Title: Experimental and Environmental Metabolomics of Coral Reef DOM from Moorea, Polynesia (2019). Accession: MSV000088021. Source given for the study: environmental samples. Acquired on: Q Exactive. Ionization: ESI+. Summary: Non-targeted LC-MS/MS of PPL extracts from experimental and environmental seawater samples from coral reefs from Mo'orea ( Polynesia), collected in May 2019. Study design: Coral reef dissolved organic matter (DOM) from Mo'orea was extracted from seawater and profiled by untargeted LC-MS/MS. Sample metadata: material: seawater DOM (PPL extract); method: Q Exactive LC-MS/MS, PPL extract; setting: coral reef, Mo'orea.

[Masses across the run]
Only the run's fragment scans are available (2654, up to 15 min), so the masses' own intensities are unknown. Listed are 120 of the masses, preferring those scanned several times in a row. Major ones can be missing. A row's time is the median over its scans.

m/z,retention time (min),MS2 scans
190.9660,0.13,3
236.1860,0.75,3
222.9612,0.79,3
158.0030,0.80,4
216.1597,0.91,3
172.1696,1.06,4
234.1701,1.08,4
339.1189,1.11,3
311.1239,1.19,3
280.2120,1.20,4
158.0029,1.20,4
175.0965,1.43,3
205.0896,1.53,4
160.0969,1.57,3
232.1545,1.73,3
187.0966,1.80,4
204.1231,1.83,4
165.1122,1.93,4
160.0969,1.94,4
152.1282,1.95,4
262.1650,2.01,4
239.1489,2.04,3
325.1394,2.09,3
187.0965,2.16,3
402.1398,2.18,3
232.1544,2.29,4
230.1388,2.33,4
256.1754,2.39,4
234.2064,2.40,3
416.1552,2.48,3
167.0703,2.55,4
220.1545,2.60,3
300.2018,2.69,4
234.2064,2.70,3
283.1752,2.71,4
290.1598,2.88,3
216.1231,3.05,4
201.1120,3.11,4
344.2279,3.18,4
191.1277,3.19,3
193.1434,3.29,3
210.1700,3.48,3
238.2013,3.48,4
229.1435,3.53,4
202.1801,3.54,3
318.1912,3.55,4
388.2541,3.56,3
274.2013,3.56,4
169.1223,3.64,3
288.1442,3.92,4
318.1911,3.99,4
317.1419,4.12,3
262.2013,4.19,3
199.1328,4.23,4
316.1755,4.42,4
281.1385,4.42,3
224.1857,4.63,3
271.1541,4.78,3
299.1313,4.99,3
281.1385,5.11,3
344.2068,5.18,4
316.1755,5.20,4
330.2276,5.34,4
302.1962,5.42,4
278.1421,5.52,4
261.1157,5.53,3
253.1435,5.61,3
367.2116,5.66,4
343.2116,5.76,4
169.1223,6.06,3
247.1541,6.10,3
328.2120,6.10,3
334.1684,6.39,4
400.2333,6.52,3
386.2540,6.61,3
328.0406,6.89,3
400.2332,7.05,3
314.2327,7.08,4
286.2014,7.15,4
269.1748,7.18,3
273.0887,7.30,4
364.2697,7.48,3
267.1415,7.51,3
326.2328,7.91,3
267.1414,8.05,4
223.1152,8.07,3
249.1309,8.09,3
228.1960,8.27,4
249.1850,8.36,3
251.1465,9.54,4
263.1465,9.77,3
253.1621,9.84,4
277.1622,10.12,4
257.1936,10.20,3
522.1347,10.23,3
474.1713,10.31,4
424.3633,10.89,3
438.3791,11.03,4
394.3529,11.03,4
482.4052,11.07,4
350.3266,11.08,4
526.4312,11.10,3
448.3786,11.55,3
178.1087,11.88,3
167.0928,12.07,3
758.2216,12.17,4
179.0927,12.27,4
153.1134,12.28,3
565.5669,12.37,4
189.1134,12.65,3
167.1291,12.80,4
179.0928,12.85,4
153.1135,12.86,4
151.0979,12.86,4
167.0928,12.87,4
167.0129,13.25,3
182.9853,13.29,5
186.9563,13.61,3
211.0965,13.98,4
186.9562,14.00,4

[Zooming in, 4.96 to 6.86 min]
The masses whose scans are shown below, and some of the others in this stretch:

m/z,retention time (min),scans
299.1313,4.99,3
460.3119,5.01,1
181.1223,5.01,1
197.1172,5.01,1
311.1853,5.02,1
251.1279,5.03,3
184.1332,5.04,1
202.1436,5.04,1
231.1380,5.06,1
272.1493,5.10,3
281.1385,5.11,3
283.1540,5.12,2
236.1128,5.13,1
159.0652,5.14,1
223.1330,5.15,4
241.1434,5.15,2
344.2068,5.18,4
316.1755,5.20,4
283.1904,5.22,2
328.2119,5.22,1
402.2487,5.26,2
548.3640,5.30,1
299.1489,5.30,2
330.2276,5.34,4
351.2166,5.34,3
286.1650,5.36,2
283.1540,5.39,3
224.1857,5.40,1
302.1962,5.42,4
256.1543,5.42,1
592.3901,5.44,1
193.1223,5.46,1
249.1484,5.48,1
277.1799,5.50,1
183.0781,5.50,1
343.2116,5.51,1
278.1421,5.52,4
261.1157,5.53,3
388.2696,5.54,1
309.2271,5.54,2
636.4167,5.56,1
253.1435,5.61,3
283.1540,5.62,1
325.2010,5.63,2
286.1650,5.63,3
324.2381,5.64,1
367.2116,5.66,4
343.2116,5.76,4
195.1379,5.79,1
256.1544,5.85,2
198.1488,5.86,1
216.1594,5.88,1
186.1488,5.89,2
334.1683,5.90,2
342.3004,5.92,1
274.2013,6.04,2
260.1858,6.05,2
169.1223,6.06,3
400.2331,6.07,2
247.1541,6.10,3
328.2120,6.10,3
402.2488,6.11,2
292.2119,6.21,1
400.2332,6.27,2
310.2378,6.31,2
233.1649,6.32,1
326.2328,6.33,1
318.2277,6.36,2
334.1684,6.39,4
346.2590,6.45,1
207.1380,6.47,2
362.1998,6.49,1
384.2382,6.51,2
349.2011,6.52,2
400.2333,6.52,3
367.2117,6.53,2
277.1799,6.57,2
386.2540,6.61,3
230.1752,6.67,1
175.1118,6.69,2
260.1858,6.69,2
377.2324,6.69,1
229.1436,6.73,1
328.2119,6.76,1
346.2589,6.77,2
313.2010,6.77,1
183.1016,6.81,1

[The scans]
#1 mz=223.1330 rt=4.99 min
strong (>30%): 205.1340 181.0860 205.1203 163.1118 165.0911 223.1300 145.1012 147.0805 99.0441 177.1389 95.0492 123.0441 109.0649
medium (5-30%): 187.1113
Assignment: C13H19O3+; most likely C13H18O3 as [M+H]+. No structure assigned.
Peaks:
  95.0492 C6H7O+ (C7H12O2 lost)
  99.0441 C5H7O2+ (C8H12O lost)
  109.0649 C7H9O+ (C6H10O2 lost)
  123.0441 C7H7O2+ (C6H12O lost)
  145.1012 C11H13+ (C2H6O3 lost)
  147.0805 C10H11O+ (C3H8O2 lost)
  163.1118 C11H15O+ (C2H4O2 lost)
  165.0911 C10H13O2+ (C3H6O lost)
  181.0860 C10H13O3+ (C3H6 lost)
  187.1113 C13H15O+ (2 H2O lost)

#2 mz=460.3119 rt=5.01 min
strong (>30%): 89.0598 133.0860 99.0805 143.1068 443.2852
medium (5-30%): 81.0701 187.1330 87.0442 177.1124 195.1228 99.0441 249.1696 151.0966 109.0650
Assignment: C20H46NO10+; most likely C20H42O10 as [M+NH4]+. No structure assigned. Class: Organooxygen compounds.
Peaks:
  81.0701 C6H9+
  87.0442 C4H7O2+
  89.0598 C4H9O2+
  99.0441 C5H7O2+
  99.0805 C6H11O+
  109.0650 C7H9O+
  143.1068 C8H15O2+
  151.0966 C6H15O4+
  177.1124 C8H17O4+
  187.1330 C10H19O3+
  195.1228 C8H19O5+
  249.1696 C12H25O5+
  443.2852 C20H43O10+ (NH3 lost)

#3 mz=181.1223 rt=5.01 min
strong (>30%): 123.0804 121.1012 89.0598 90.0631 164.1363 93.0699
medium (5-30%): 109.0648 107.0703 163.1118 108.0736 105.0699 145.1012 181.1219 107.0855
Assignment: C11H17O2+; most likely C11H16O2 as [M+H]+. No structure assigned.
Peaks:
  93.0699 C7H9+ (C4H8O2 lost)
  105.0699 C8H9+ (C3H8O2 lost)
  107.0855 C8H11+ (C3H6O2 lost)
  109.0648 C7H9O+ (C4H8O lost)
  145.1012 C11H13+ (2 H2O lost)
  163.1118 C11H15O+ (H2O lost)
  181.1219 C11H17O2+ (precursor)

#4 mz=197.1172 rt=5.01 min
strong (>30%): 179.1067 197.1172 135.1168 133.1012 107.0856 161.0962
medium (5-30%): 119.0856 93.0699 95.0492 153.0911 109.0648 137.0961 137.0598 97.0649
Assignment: Level 3: C11H16O3 | [M+H]+ | Loliolide or isomer | C1(C)(C)CC(O)CC2(C)OC(=O)C=C12. Class: Organoheterocyclic compounds > Benzofurans.
Peaks:
  93.0699 C7H9+ (C4H8O3 lost)
  95.0492 C6H7O+ (C5H10O2 lost)
  107.0856 C8H11+ (C3H6O3 lost)
  109.0648 C7H9O+ (C4H8O2 lost)
  119.0856 C9H11+ (C2H6O3 lost)
  135.1168 C10H15+ (CH2O3 lost)
  137.0598 C8H9O2+ (C3H8O lost)
  137.0961 C9H13O+ (C2H4O2 lost)
  161.0962 C11H13O+ (2 H2O lost)
  179.1067 C11H15O2+ (H2O lost)
  197.1172 C11H17O3+ (precursor)

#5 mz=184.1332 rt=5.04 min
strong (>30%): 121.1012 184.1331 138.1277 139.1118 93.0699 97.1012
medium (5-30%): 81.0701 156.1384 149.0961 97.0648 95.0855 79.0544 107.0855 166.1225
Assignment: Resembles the [M+H-H2O]+ spectrum of Sebacic acid (O=C(O)CCCCCCCCC(=O)O, m/z 185.1172); the precursor differs by +HN -O. (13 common, 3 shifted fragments) Ion formula C10H18NO2+. The formula is firmer than the structure.
Peaks:
  79.0544 C6H7+ (C4H11NO2 lost)
  81.0701 C6H9+ (C4H9NO2 lost)
  93.0699 C7H9+ (C3H9NO2 lost)
  95.0855 C7H11+ (C3H7NO2 lost)
  97.0648 C6H9O+ (C4H9NO lost)
  97.1012 C7H13+ (C3H5NO2 lost)
  107.0855 C8H11+ (C2H7NO2 lost)
  138.1277 C9H16N+ (CH2O2 lost)
  139.1118 C9H15O+ (CH3NO lost)
  149.0961 C10H13O+ (H2O + NH3 lost)
  156.1384 C9H18NO+ (CO lost)
  166.1225 C10H16NO+ (H2O lost)
  184.1331 C10H18NO2+ (precursor)

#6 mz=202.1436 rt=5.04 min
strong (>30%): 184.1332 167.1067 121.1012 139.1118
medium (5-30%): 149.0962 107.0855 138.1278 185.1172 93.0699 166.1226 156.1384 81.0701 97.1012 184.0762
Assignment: Ion formula C10H20NO3+; adduct and structure open. Class: Fatty Acyls.
Peaks:
  81.0701 C6H9+ (C4H11NO3 lost)
  93.0699 C7H9+
  97.1012 C7H13+ (C3H7NO3 lost)
  107.0855 C8H11+
  138.1278 C9H16N+ (CH2O2 + H2O lost)
  139.1118 C9H15O+ (CH5NO2 lost)
  149.0962 C10H13O+ (2 H2O + NH3 lost)
  156.1384 C9H18NO+ (CH2O2 lost)
  166.1226 C10H16NO+ (2 H2O lost)
  167.1067 C10H15O2+ (H2O + NH3 lost)
  184.1332 C10H18NO2+ (H2O lost)
  185.1172 C10H17O3+ (NH3 lost)

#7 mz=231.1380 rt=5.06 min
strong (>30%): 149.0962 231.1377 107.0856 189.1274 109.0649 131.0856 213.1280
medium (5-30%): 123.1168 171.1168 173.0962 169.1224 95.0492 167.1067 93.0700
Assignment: Ion formula C15H19O2+; adduct and structure open.
Peaks:
  93.0700 C7H9+ (C8H10O2 lost)
  95.0492 C6H7O+ (C9H12O lost)
  107.0856 C8H11+ (C7H8O2 lost)
  109.0649 C7H9O+ (C8H10O lost)
  123.1168 C9H15+ (C6H4O2 lost)
  131.0856 C10H11+ (C5H8O2 lost)
  149.0962 C10H13O+ (C5H6O lost)
  167.1067 C10H15O2+ (C5H4 lost)
  171.1168 C13H15+ (C2H4O2 lost)
  173.0962 C12H13O+ (C3H6O lost)
  189.1274 C13H17O+ (C2H2O lost)
  213.1280 C15H17O+ (H2O lost)
  231.1377 C15H19O2+ (precursor)

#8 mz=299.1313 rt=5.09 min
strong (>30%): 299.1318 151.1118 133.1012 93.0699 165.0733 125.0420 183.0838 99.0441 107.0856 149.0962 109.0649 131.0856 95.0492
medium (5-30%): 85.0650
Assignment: Ion formula C15H23O4S+; adduct and structure open.
Peaks:
  85.0650 C5H9O+
  93.0699 C7H9+
  95.0492 C6H7O+
  99.0441 C5H7O2+
  107.0856 C8H11+ (C7H12O4S lost)
  109.0649 C7H9O+ (C8H14O3S lost)
  125.0420 C7H9S+ (C8H14O4 lost)
  131.0856 C10H11+ (C5H12O4S lost)
  149.0962 C10H13O+ (C5H10O3S lost)
  151.1118 C10H15O+ (C5H8O3S lost)
  165.0733 C10H13S+ (C5H10O4 lost)
  183.0838 C10H15OS+ (C5H8O3 lost)
  299.1318 C15H23O4S+ (precursor)

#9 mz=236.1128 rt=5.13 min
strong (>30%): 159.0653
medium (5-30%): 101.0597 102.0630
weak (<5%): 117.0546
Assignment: [M+NH4]+ of C9H14O6, probably triacetin, CC(=O)OCC(COC(C)=O)OC(C)=O.
Peaks:
  101.0597 C5H9O2+ (C4H9NO4 lost)
  159.0653 C7H11O4+ (C2H7NO2 lost)
Chance of each structure for C9H14O6 [M+NH4]+:
  triacetin, CC(=O)OCC(COC(C)=O)OC(C)=O: 0.73
  1,1-diacetyloxypropan-2-yl acetate, CC(=O)OC(C)C(OC(C)=O)OC(C)=O: 0.06
  other: 0.21

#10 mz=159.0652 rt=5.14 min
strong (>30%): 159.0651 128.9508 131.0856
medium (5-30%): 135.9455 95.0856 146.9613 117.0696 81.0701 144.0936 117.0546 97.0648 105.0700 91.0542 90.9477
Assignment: Tentative composition C7H11O4+. May be an in-source fragment.

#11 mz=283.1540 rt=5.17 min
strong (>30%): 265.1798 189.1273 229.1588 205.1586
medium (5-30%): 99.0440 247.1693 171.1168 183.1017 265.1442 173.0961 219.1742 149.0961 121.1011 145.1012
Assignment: C15H23O5+; most likely C15H22O5 as [M+H]+. No structure assigned.
Peaks:
  99.0440 C5H7O2+ (C10H16O3 lost)
  145.1012 C11H13+ (C4H10O5 lost)
  149.0961 C10H13O+ (C5H10O4 lost)
  171.1168 C13H15+
  173.0961 C12H13O+
  183.1017 C10H15O3+ (C5H8O2 lost)
  189.1273 C13H17O+ (C2H6O4 lost)
  205.1586 C14H21O+ (CH2O4 lost)
  265.1442 C15H21O4+ (H2O lost)

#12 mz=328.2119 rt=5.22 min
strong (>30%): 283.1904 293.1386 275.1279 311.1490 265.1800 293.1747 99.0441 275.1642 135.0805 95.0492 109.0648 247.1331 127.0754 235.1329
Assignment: C17H30NO5+; most likely C17H26O5 as [M+NH4]+. No structure assigned. A better scan would help confirm this.
Peaks:
  95.0492 C6H7O+
  99.0441 C5H7O2+
  109.0648 C7H9O+
  127.0754 C7H11O2+
  135.0805 C9H11O+ (C8H19NO4 lost)
  235.1329 C14H19O3+
  247.1331 C15H19O3+
  265.1800 C16H25O3+ (CH5NO2 lost)
  275.1642 C17H23O3+ (2 H2O + NH3 lost)
  283.1904 C16H27O4+ (CH3NO lost)
  293.1747 C17H25O4+ (H2O + NH3 lost)

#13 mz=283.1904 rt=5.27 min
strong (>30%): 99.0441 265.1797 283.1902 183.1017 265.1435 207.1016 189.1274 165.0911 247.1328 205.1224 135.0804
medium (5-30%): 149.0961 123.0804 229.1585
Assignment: Ion formula C16H27O4+; adduct and structure open.
Peaks:
  99.0441 C5H7O2+ (C11H20O2 lost)
  135.0804 C9H11O+ (C7H16O3 lost)
  149.0961 C10H13O+ (C6H14O3 lost)
  165.0911 C10H13O2+ (C6H14O2 lost)
  183.1017 C10H15O3+ (C6H12O lost)
  189.1274 C13H17O+
  205.1224 C13H17O2+
  229.1585 C16H21O+ (3 H2O lost)
  265.1797 C16H25O3+ (H2O lost)
  283.1902 C16H27O4+ (precursor)

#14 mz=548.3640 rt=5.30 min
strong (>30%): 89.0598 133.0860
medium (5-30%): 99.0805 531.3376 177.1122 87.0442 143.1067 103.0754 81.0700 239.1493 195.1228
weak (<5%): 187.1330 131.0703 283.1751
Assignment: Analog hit: undecaethylene glycol | OCCOCCOCCOCCOCCOCCOCCOCCOCCOCCOCCO | [M+NH4]+ | delta +28.0313 | +C2H4. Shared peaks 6, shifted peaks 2. That gives C24H50O12 ([M+NH4]+). Treat the relationship as a lead only.
Peaks:
  87.0442 C4H7O2+
  89.0598 C4H9O2+
  131.0703 C6H11O3+
  177.1122 C8H17O4+
  531.3376 C24H51O12+ (NH3 lost)

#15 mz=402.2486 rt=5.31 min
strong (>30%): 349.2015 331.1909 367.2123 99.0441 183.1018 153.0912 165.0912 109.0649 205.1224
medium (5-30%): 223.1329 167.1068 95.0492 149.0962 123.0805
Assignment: C20H36NO7+; most likely C20H32O7 as [M+NH4]+. No structure assigned.
Peaks:
  95.0492 C6H7O+
  99.0441 C5H7O2+
  109.0649 C7H9O+
  149.0962 C10H13O+
  153.0912 C9H13O2+
  165.0912 C10H13O2+
  167.1068 C10H15O2+
  183.1018 C10H15O3+
  205.1224 C13H17O2+
  223.1329 C13H19O3+ (C7H17NO4 lost)
  331.1909 C20H27O4+
  349.2015 C20H29O5+ (2 H2O + NH3 lost)
  367.2123 C20H31O6+ (H2O + NH3 lost)

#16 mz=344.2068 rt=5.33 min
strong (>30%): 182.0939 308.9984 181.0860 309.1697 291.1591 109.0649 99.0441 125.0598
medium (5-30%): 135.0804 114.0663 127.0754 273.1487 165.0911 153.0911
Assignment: C17H30NO6+; most likely C17H26O6 as [M+NH4]+. No structure assigned.
Peaks:
  99.0441 C5H7O2+
  109.0649 C7H9O+
  125.0598 C7H9O2+
  127.0754 C7H11O2+
  135.0804 C9H11O+
  153.0911 C9H13O2+ (C8H17NO4 lost)
  165.0911 C10H13O2+ (C7H17NO4 lost)
  181.0860 C10H13O3+ (C7H17NO3 lost)
  182.0939 C10H14O3+•
  273.1487 C17H21O3+
  291.1591 C17H23O4+ (2 H2O + NH3 lost)
  309.1697 C17H25O5+ (H2O + NH3 lost)

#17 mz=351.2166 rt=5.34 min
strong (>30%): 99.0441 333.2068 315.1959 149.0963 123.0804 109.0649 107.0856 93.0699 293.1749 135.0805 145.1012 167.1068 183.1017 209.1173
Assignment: Ion formula C20H31O5+; adduct and structure open.
Peaks:
  93.0699 C7H9+
  99.0441 C5H7O2+
  107.0856 C8H11+
  109.0649 C7H9O+
  135.0805 C9H11O+
  145.1012 C11H13+
  149.0963 C10H13O+
  167.1068 C10H15O2+ (C10H16O3 lost)
  183.1017 C10H15O3+ (C10H16O2 lost)
  209.1173 C12H17O3+ (C8H14O2 lost)
  293.1749 C17H25O4+ (C3H6O lost)
  315.1959 C20H27O3+ (2 H2O lost)
  333.2068 C20H29O4+ (H2O lost)

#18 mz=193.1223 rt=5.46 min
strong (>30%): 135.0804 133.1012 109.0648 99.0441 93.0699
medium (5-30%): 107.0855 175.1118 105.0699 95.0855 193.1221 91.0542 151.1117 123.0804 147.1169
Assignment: Ion formula C12H17O2+; adduct and structure open.
Peaks:
  91.0542 C7H7+ (C5H10O2 lost)
  93.0699 C7H9+ (C5H8O2 lost)
  95.0855 C7H11+ (C5H6O2 lost)
  99.0441 C5H7O2+ (C7H10 lost)
  105.0699 C8H9+ (C4H8O2 lost)
  107.0855 C8H11+ (C4H6O2 lost)
  109.0648 C7H9O+ (C5H8O lost)
  135.0804 C9H11O+ (C3H6O lost)
  147.1169 C11H15+ (CH2O2 lost)
  151.1117 C10H15O+ (C2H2O lost)
  175.1118 C12H15O+ (H2O lost)
  193.1221 C12H17O2+ (precursor)

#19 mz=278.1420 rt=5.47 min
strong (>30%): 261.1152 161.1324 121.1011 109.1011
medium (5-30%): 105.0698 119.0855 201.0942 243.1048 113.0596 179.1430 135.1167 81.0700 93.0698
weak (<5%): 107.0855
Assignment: C12H24NO4S+; most likely C12H20O4S as [M+NH4]+. No structure assigned.
Peaks:
  81.0700 C6H9+ (C6H15NO4S lost)
  93.0698 C7H9+
  105.0698 C8H9+
  107.0855 C8H11+
  109.1011 C8H13+ (C4H11NO4S lost)
  113.0596 C6H9O2+ (C6H15NO2S lost)
  119.0855 C9H11+
  135.1167 C10H15+
  179.1430 C12H19O+
  201.0942 C10H17O2S+ (C2H7NO2 lost)
  243.1048 C12H19O3S+ (H2O + NH3 lost)
  261.1152 C12H21O4S+ (NH3 lost)

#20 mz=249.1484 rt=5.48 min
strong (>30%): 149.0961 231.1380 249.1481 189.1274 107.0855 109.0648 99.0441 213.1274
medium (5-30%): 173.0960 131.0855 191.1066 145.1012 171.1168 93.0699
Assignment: Ion formula C15H21O3+; adduct and structure open.
Peaks:
  93.0699 C7H9+ (C8H12O3 lost)
  99.0441 C5H7O2+ (C10H14O lost)
  107.0855 C8H11+ (C7H10O3 lost)
  109.0648 C7H9O+ (C8H12O2 lost)
  131.0855 C10H11+ (C5H10O3 lost)
  145.1012 C11H13+ (C4H8O3 lost)
  149.0961 C10H13O+ (C5H8O2 lost)
  171.1168 C13H15+ (C2H6O3 lost)
  173.0960 C12H13O+ (C3H8O2 lost)
  189.1274 C13H17O+ (C2H4O2 lost)
  191.1066 C12H15O2+ (C3H6O lost)
  213.1274 C15H17O+ (2 H2O lost)
  231.1380 C15H19O2+ (H2O lost)
  249.1481 C15H21O3+ (precursor)

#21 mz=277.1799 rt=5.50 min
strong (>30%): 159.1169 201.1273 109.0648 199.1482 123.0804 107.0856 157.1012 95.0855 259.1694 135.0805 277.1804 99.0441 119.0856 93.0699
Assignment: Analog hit: 7alpha-Hydroxydehydrocostus lactone | C=C1CCC2(O)C(=C)C(=O)OC2C2C(=C)CCC12 | [M+H]+ | delta +30.0470 | +C2H6. (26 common, 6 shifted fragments) Likely C17H24O3, observed as [M+H]+. The link is tentative.
Peaks:
  93.0699 C7H9+ (C10H16O3 lost)
  95.0855 C7H11+ (C10H14O3 lost)
  99.0441 C5H7O2+ (C12H18O lost)
  107.0856 C8H11+ (C9H14O3 lost)
  109.0648 C7H9O+ (C10H16O2 lost)
  119.0856 C9H11+ (C8H14O3 lost)
  135.0805 C9H11O+ (C8H14O2 lost)
  157.1012 C12H13+ (C5H12O3 lost)
  159.1169 C12H15+ (C5H10O3 lost)
  201.1273 C14H17O+ (C3H8O2 lost)
  259.1694 C17H23O2+ (H2O lost)
  277.1804 C17H25O3+ (precursor)

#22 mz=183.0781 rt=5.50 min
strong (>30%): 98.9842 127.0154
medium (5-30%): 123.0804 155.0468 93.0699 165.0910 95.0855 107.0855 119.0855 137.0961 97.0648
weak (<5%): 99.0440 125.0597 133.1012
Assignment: [M+H]+ of C6H15O4P; a weak lead is Triethyl phosphate, CCOP(=O)(OCC)OCC or something close to it. A better scan would help confirm this.
Peaks:
  97.0648 C6H9O+
  98.9842 H4O4P+ (C6H12 lost)
  127.0154 C2H8O4P+ (C4H8 lost)
  155.0468 C4H12O4P+ (C2H4 lost)
Chance of each structure for C6H15O4P [M+H]+:
  Triethyl phosphate, CCOP(=O)(OCC)OCC: 0.45
  other: 0.55

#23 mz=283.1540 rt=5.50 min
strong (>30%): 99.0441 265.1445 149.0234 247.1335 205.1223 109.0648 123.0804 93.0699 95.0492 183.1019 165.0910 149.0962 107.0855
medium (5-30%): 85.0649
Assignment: Ion formula C15H23O5+; adduct and structure open.
Peaks:
  85.0649 C5H9O+ (C10H14O4 lost)
  93.0699 C7H9+ (C8H14O5 lost)
  95.0492 C6H7O+ (C9H16O4 lost)
  99.0441 C5H7O2+ (C10H16O3 lost)
  107.0855 C8H11+ (C7H12O5 lost)
  109.0648 C7H9O+ (C8H14O4 lost)
  149.0234 C8H5O3+
  149.0962 C10H13O+ (C5H10O4 lost)
  165.0910 C10H13O2+ (C5H10O3 lost)
  183.1019 C10H15O3+ (C5H8O2 lost)
  205.1223 C13H17O2+ (C2H6O3 lost)
  247.1335 C15H19O3+ (2 H2O lost)
  265.1445 C15H21O4+ (H2O lost)

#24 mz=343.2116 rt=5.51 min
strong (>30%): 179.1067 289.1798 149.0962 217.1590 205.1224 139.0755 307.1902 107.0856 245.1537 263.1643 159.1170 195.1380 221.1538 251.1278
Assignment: Ion formula C18H31O6+; adduct and structure open.
Peaks:
  107.0856 C8H11+
  139.0755 C8H11O2+
  149.0962 C10H13O+ (C8H18O5 lost)
  159.1170 C12H15+
  179.1067 C11H15O2+ (C7H16O4 lost)
  195.1380 C12H19O2+ (C6H12O4 lost)
  217.1590 C15H21O+
  221.1538 C14H21O2+ (C4H10O4 lost)
  245.1537 C16H21O2+
  263.1643 C16H23O3+
  289.1798 C18H25O3+ (3 H2O lost)
  307.1902 C18H27O4+ (2 H2O lost)

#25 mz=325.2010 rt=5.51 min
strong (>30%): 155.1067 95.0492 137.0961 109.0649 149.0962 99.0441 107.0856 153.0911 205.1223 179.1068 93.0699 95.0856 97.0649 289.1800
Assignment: Ion formula C18H29O5+; adduct and structure open.
Peaks:
  93.0699 C7H9+
  95.0492 C6H7O+
  95.0856 C7H11+
  97.0649 C6H9O+
  99.0441 C5H7O2+
  107.0856 C8H11+
  109.0649 C7H9O+
  137.0961 C9H13O+ (C9H16O4 lost)
  149.0962 C10H13O+ (C8H16O4 lost)
  153.0911 C9H13O2+ (C9H16O3 lost)
  155.1067 C9H15O2+ (C9H14O3 lost)
  179.1068 C11H15O2+ (C7H14O3 lost)
  205.1223 C13H17O2+ (C5H12O3 lost)
  289.1800 C18H25O3+ (2 H2O lost)

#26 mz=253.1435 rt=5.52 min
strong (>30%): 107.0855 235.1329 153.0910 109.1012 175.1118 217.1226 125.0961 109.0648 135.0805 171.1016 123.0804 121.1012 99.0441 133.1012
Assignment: Ion formula C14H21O4+; adduct and structure open.
Peaks:
  99.0441 C5H7O2+ (C9H14O2 lost)
  107.0855 C8H11+ (C6H10O4 lost)
  109.0648 C7H9O+ (C7H12O3 lost)
  109.1012 C8H13+ (C6H8O4 lost)
  125.0961 C8H13O+ (C6H8O3 lost)
  135.0805 C9H11O+ (C5H10O3 lost)
  153.0910 C9H13O2+ (C5H8O2 lost)
  171.1016 C9H15O3+ (C5H6O lost)
  175.1118 C12H15O+ (C2H6O3 lost)
  217.1226 C14H17O2+ (2 H2O lost)
  235.1329 C14H19O3+ (H2O lost)

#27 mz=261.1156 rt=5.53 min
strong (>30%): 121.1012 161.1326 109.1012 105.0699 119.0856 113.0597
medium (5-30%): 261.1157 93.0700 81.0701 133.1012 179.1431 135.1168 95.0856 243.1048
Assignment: Comes out with scan 19, and the two masses fit one molecule, C12H20O4S, as [M+NH4]+ there and [M+H]+ here. The ion is then C12H21O4S+.
Peaks:
  81.0701 C6H9+ (C6H12O4S lost)
  93.0700 C7H9+ (C5H12O4S lost)
  95.0856 C7H11+ (C5H10O4S lost)
  105.0699 C8H9+
  109.1012 C8H13+ (C4H8O4S lost)
  113.0597 C6H9O2+ (C6H12O2S lost)
  119.0856 C9H11+
  135.1168 C10H15+ (C2H6O4S lost)
  161.1326 C12H17+
  179.1431 C12H19O+ (H2O3S lost)
  243.1048 C12H19O3S+ (H2O lost)
  261.1157 C12H21O4S+ (precursor)

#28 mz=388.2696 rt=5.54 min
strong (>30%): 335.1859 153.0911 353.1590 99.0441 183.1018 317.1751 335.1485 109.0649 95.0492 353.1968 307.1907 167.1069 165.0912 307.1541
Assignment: C20H38NO6+; most likely C20H34O6 as [M+NH4]+. No structure assigned. A better scan would help confirm this.
Peaks:
  95.0492 C6H7O+
  99.0441 C5H7O2+
  109.0649 C7H9O+
  153.0911 C9H13O2+
  165.0912 C10H13O2+
  167.1069 C10H15O2+
  183.1018 C10H15O3+
  307.1907 C18H27O4+

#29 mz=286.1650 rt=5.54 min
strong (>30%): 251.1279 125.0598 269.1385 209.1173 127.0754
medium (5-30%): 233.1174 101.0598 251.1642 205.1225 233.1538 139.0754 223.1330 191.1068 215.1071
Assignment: C14H24NO5+; most likely C14H20O5 as [M+NH4]+. No structure assigned.
Peaks:
  101.0598 C5H9O2+ (C9H15NO3 lost)
  125.0598 C7H9O2+ (C7H15NO3 lost)
  127.0754 C7H11O2+ (C7H13NO3 lost)
  139.0754 C8H11O2+ (C6H13NO3 lost)
  191.1068 C12H15O2+
  205.1225 C13H17O2+
  209.1173 C12H17O3+ (C2H7NO2 lost)
  215.1071 C14H15O2+
  223.1330 C13H19O3+ (CH5NO2 lost)
  233.1174 C14H17O3+ (2 H2O + NH3 lost)
  251.1279 C14H19O4+ (H2O + NH3 lost)
  269.1385 C14H21O5+ (NH3 lost)
Chance of each structure for C14H20O5 [M+NH4]+:
  CC1(C2CCC(C3(C)CCC(=O)O3)O2)CCC(=O)O1: 0.47
  other: 0.53

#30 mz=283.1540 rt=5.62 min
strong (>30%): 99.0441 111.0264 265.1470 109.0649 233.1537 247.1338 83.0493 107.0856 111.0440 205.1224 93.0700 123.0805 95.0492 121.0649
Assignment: C15H23O5+; most likely C15H22O5 as [M+H]+. No structure assigned.
Peaks:
  83.0493 C5H7O+
  93.0700 C7H9+ (C8H14O5 lost)
  95.0492 C6H7O+ (C9H16O4 lost)
  99.0441 C5H7O2+ (C10H16O3 lost)
  107.0856 C8H11+ (C7H12O5 lost)
  109.0649 C7H9O+ (C8H14O4 lost)
  111.0440 C6H7O2+ (C9H16O3 lost)
  121.0649 C8H9O+ (C7H14O4 lost)
  205.1224 C13H17O2+ (C2H6O3 lost)
  247.1338 C15H19O3+ (2 H2O lost)
Chance of each structure for C15H22O5 [M+H]+:
  artemisinin, CC1CCC2C(C)C(=O)OC3OC4(C)CCC1C32OO4: 0.23
  CCC1C(=O)OC2OC3(C)CCC4CCCC1C42OO3: 0.07
  CC1COC2OC3(C)CCC4C(C)C(=O)CC1C24OO3: 0.06
  CC1CCC2CC(=O)OC3(C)OC4(C)CCC1C23OO4: 0.06
  CC12CC3OC4CCC(=O)OC4CC3OC1CCCO2: 0.05
  other: 0.53

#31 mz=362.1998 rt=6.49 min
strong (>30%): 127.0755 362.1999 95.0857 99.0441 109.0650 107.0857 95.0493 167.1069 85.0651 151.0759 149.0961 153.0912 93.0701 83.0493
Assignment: Level 4: C17H31NO5S | [M+H]+.
Peaks:
  83.0493 C5H7O+
  85.0651 C5H9O+
  93.0701 C7H9+
  95.0493 C6H7O+
  95.0857 C7H11+
  99.0441 C5H7O2+
  107.0857 C8H11+
  109.0650 C7H9O+
  127.0755 C7H11O2+
  149.0961 C10H13O+
  151.0759 C9H11O2+
  153.0912 C9H13O2+
  167.1069 C10H15O2+ (C7H17NO3S lost)
  362.1999 C17H32NO5S+ (precursor)

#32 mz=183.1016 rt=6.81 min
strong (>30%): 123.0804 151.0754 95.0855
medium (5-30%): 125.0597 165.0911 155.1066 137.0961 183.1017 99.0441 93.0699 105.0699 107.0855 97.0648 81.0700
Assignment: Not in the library, but it fragments like Cantharidin (CC12C(=O)OC(=O)C1(C)C1CCC2O1) offset by -13.9793 = +H2 -O. 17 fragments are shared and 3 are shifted. Ion C10H15O3+, neutral C10H14O3. The formula is firmer than the structure.
Peaks:
  81.0700 C6H9+ (C4H6O3 lost)
  93.0699 C7H9+ (C3H6O3 lost)
  95.0855 C7H11+ (C3H4O3 lost)
  105.0699 C8H9+ (C2H6O3 lost)
  107.0855 C8H11+ (C2H4O3 lost)
  125.0597 C7H9O2+ (C3H6O lost)
  137.0961 C9H13O+ (CH2O2 lost)
  151.0754 C9H11O2+ (CH4O lost)
  155.1066 C9H15O2+ (CO lost)
  165.0911 C10H13O2+ (H2O lost)
  183.1017 C10H15O3+ (precursor)

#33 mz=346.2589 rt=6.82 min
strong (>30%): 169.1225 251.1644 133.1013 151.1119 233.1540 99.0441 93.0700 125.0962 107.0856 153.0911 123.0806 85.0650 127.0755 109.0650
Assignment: C18H36NO5+; most likely C18H32O5 as [M+NH4]+. No structure assigned.
Peaks:
  85.0650 C5H9O+
  93.0700 C7H9+
  99.0441 C5H7O2+
  107.0856 C8H11+
  109.0650 C7H9O+
  125.0962 C8H13O+
  127.0755 C7H11O2+
  151.1119 C10H15O+
  153.0911 C9H13O2+
  169.1225 C10H17O2+ (C8H19NO3 lost)
  233.1540 C15H21O2+
  251.1644 C15H23O3+

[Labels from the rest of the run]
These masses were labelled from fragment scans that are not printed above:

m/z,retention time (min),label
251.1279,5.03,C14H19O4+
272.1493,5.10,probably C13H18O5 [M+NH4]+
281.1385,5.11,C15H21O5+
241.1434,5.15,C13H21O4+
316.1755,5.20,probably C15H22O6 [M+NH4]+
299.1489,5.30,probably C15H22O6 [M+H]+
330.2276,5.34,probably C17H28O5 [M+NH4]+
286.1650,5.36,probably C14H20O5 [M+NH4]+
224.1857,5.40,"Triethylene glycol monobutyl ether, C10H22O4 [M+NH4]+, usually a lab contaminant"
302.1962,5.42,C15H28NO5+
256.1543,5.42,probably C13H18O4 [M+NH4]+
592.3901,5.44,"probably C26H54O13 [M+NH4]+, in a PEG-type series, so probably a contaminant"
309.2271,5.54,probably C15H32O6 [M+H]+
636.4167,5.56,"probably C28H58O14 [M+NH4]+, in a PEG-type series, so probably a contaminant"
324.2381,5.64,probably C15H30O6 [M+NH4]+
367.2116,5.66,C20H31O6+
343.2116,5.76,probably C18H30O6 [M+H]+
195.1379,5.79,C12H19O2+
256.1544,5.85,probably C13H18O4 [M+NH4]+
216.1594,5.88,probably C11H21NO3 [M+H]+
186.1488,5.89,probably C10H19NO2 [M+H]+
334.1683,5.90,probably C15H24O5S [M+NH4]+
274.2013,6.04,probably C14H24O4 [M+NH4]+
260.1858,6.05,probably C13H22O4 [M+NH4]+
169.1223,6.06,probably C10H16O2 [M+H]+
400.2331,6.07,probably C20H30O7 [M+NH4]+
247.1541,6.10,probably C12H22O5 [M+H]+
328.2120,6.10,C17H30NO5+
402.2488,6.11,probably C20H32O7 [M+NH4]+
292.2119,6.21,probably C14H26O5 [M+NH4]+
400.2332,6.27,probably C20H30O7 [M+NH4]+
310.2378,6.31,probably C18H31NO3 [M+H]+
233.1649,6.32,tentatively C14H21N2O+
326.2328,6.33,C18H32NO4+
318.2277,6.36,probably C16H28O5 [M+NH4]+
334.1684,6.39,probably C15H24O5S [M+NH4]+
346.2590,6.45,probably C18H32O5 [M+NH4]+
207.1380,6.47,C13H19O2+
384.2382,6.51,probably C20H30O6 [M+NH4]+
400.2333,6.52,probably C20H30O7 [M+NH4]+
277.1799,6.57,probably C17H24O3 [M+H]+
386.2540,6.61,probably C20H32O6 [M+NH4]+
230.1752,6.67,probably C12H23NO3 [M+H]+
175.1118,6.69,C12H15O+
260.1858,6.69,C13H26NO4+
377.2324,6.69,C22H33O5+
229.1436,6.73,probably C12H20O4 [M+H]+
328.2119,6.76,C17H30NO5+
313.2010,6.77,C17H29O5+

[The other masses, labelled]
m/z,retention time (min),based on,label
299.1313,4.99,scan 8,C15H23O4S+
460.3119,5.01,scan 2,"probably C20H42O10 [M+NH4]+, in a PEG-type series, so probably a contaminant"
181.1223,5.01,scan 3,probably C11H16O2 [M+H]+
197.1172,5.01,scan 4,"tentatively Loliolide or an isomer, C11H16O3 [M+H]+"
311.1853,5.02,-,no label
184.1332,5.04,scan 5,C10H18NO2+
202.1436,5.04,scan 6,C10H20NO3+
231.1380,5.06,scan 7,C15H19O2+
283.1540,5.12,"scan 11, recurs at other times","probably C15H22O5 [M+H]+ (perhaps background, or a peak's tail)"
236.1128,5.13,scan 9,"likely triacetin, C9H14O6 [M+NH4]+"
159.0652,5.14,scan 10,tentatively C7H11O4+
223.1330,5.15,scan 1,probably C13H18O3 [M+H]+
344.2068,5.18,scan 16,probably C17H26O6 [M+NH4]+
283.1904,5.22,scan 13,C16H27O4+
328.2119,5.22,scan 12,probably C17H26O5 [M+NH4]+
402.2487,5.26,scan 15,probably C20H32O7 [M+NH4]+
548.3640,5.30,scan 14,"probably C24H50O12 [M+NH4]+, in a PEG-type series, so probably a contaminant"
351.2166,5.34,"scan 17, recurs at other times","C20H31O5+ (perhaps background, or a peak's tail)"
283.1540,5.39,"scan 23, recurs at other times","C15H23O5+ (perhaps background, or a peak's tail)"
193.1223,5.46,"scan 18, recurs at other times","C12H17O2+ (perhaps background, or a peak's tail)"
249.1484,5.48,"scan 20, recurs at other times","C15H21O3+ (perhaps background, or a peak's tail)"
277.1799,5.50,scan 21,probably C17H24O3 [M+H]+
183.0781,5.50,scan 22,"tentatively Triethyl phosphate or an isomer, C6H15O4P [M+H]+, usually a lab contaminant"
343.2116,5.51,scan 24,C18H31O6+
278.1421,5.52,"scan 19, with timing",probably [M+NH4]+ of the molecule that gives 261.1157 (C12H20O4S)
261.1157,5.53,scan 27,probably C12H20O4S [M+H]+
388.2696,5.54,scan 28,probably C20H34O6 [M+NH4]+
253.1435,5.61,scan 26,C14H21O4+
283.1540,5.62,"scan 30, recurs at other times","probably C15H22O5 [M+H]+ (perhaps background, or a peak's tail)"
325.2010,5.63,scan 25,C18H29O5+
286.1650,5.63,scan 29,probably C14H20O5 [M+NH4]+
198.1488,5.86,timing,probably [M+H-H2O]+ of the molecule that gives 216.1594 (C11H21NO3)
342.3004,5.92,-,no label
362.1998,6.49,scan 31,probably C17H31NO5S [M+H]+
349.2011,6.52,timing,probably [M+H-H2O]+ of the molecule that gives 384.2382 (C20H30O6)
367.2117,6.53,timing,probably [M+H]+ of the molecule that gives 384.2382 (C20H30O6)
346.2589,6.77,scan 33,probably C18H32O5 [M+NH4]+
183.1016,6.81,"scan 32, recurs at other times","C10H15O3+ (perhaps background, or a peak's tail)"

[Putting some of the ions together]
- At 5.53 min, 2 masses probably come from one molecule, C12H20O4S: 261.1157 [M+H]+ and 278.1421 [M+NH4]+.
- At 5.88 min, 2 masses probably come from one molecule, C11H21NO3: 216.1594 [M+H]+ and 198.1488 [M+H-H2O]+.
- At 6.51 min, 3 masses probably come from one molecule, C20H30O6: 384.2382 [M+NH4]+, 367.2117 [M+H]+ and 349.2011 [M+H-H2O]+.